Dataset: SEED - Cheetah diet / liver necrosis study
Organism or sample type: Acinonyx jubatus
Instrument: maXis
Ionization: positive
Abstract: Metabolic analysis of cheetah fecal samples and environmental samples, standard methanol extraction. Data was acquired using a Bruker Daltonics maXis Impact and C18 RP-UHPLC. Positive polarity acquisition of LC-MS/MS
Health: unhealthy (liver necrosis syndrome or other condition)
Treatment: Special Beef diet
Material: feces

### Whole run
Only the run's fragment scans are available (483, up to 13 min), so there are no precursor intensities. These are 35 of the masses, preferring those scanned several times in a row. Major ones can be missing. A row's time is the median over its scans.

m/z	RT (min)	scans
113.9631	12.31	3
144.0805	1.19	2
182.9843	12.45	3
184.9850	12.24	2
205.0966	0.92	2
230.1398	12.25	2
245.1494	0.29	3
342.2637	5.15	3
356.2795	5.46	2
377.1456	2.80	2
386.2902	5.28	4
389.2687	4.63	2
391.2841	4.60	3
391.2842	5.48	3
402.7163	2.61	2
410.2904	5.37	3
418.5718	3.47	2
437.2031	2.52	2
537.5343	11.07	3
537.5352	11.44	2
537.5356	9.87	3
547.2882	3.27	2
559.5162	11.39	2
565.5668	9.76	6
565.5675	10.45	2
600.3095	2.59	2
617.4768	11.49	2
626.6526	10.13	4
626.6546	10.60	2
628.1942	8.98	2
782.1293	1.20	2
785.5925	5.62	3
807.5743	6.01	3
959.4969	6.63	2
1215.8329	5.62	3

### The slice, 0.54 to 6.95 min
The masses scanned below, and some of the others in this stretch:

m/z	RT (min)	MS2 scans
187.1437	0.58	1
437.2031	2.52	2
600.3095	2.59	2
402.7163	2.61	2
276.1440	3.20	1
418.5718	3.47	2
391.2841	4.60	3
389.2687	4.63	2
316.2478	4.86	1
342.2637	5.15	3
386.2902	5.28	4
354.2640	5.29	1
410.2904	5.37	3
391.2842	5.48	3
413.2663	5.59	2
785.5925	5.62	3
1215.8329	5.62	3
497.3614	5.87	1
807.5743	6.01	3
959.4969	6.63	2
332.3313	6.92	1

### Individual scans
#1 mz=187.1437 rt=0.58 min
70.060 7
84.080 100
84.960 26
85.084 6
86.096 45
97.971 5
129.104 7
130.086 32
Ion formula C9H19N2O2+; adduct and structure open. Confidence 0.99.
Peak formulas, by exact mass: 84.080: C5H10N+; 86.096: C5H12N+; 130.086: C6H12NO2+

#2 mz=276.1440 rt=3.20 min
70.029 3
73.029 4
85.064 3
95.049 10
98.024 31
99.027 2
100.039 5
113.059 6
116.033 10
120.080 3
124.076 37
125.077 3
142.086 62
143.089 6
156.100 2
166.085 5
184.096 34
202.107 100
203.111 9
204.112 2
Ion C12H22NO6+, likely [M+H]+ of C12H21NO6; structure open. Confidence 0.98.
Peak formulas, by exact mass: 95.049: C6H7O+; 98.024: C4H4NO2+; 100.039: C4H6NO2+; 113.059: C6H9O2+; 124.076: C7H10NO+; 142.086: C7H12NO2+; 184.096: C9H14NO3+; 202.107: C9H16NO4+
Structure candidates for C12H21NO6 [M+H]+, most likely first: CCC(=O)OCC(C)(C)C(O)C(=O)NCCC(=O)O (in silico) 0.20; CCC(=O)OC(=O)CCNC(=O)C(O)C(C)(C)CO 0.05; other 0.75

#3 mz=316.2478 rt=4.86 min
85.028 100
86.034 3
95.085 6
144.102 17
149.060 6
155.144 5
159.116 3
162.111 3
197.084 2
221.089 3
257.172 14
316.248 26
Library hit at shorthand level: CAR 10:0 | C17H33NO4 | [M+H]+.
Peak formulas, by exact mass: 85.028: C4H5O2+; 95.085: C7H11+; 144.102: C7H14NO2+; 316.248: C17H34NO4+ precursor

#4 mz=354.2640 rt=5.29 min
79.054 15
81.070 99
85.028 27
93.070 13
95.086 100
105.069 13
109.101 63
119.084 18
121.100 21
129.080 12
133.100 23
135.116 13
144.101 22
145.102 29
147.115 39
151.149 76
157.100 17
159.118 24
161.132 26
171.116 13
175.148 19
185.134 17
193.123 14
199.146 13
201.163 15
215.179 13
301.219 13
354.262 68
Ion formula C20H36NO4+; adduct and structure open. Confidence 0.99.
Peak formulas, by exact mass: 79.054: C6H7+; 81.070: C6H9+; 85.028: C4H5O2+; 93.070: C7H9+; 95.086: C7H11+; 105.069: C8H9+; 109.101: C8H13+; 119.084: C9H11+; 135.116: C10H15+; 144.101: C7H14NO2+; 145.102: C11H13+; 157.100: C12H13+; 161.132: C12H17+; 171.116: C13H15+; 175.148: C13H19+; 354.262: C20H36NO4+ precursor

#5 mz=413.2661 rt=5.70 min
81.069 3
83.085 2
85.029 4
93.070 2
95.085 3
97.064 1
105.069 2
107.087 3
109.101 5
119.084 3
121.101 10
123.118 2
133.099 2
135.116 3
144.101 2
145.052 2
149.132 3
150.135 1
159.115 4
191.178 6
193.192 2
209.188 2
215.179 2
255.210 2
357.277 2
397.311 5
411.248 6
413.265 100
Ion C24H38NaO4+, likely [M+Na]+ of C24H38O4; structure open. Confidence 0.91.
Peak formulas, by exact mass: 81.069: C6H9+; 83.085: C6H11+; 85.029: C4H5O2+; 93.070: C7H9+; 95.085: C7H11+; 97.064: C6H9O+; 105.069: C8H9+; 109.101: C8H13+; 119.084: C9H11+; 121.101: C9H13+; 135.116: C10H15+; 149.132: C11H17+; 159.115: C12H15+; 191.178: C14H23+; 209.188: C12H26NaO+; 215.179: C16H23+; 255.210: C19H27+; 413.265: C24H38NaO4+ precursor
Structure candidates for C24H38O4 [M+Na]+, most likely first: 12-Ketolithocholic acid, CC(CCC(=O)O)C1CCC2C3CCC4CC(O)CCC4(C)C3CC(=O)C12C 0.12; 3a,7k-chenodeoxy-cholic-acid, CC(CCC(=O)O)C1CCC2C3C(=O)CC4CC(O)CCC4(C)C3CCC12C 0.10; CC(CCC(=O)O)C1CCC2C3CC(=O)C4CC(O)CCC4(C)C3CCC12C 0.07; 3beta-Hydroxy-11-oxo-5beta-cholan-24-oic Acid, CC(CCC(=O)O)C1CCC2C3CCC4CC(O)CCC4(C)C3C(=O)CC12C 0.03; other 0.68

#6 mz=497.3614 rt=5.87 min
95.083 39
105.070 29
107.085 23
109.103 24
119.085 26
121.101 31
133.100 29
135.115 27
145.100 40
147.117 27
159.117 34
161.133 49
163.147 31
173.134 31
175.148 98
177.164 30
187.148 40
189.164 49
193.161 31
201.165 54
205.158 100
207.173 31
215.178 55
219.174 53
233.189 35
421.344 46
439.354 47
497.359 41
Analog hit: 2a-Acetoxy-3,22-stictandione | CC(=O)OC1CC2(C)C(CCC3(C)C2CCC2C4(C)CCC(C)(C)C(=O)C4CCC23C)C(C)(C)C1=O | [M+H]+ | delta -2.0157 | -H2. That gives C32H48O4 ([M+H]+). Treat the relationship as a lead only.
Peak formulas, by exact mass: 105.070: C8H9+; 107.085: C8H11+; 119.085: C9H11+; 121.101: C9H13+; 145.100: C11H13+; 147.117: C11H15+; 159.117: C12H15+; 161.133: C12H17+; 163.147: C12H19+; 175.148: C13H19+; 177.164: C13H21+; 187.148: C14H19+; 205.158: C14H21O+; 207.173: C14H23O+; 215.178: C16H23+; 219.174: C15H23O+; 233.189: C16H25O+; 421.344: C30H45O+; 439.354: C30H47O2+; 497.359: C32H49O4+ precursor

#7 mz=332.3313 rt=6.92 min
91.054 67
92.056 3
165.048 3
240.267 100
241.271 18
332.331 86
[M]+ of C23H42N: Benzyl-dimethyl-tetradecylammonium, CCCCCCCCCCCCCC[N+](C)(C)Cc1ccccc1, or an isomer much like it. Confidence 0.97. Likely class: Benzene and substituted derivatives.
Peak formulas, by exact mass: 91.054: C7H7+; 240.267: C16H34N+; 332.331: C23H42N+ precursor

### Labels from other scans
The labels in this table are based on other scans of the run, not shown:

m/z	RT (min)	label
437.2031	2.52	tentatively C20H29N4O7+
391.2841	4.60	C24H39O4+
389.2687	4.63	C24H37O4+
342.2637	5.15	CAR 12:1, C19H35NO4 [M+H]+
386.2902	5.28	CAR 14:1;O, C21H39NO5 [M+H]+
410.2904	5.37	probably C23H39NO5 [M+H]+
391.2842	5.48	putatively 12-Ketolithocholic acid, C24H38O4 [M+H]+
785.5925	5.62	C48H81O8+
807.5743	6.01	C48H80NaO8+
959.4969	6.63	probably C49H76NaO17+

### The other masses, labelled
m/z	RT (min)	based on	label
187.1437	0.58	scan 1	C9H19N2O2+
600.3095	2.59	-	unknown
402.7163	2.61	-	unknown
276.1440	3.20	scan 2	probably C12H21NO6 [M+H]+
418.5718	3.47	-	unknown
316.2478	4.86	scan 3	putatively CAR 10:0, C17H33NO4 [M+H]+
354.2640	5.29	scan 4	C20H36NO4+
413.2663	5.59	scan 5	probably C24H38O4 [M+Na]+
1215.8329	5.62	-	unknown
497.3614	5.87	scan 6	probably C32H48O4 [M+H]+
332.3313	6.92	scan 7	Benzyl-dimethyl-tetradecylammonium or an isomer, C23H42N [M]+, usually a lab contaminant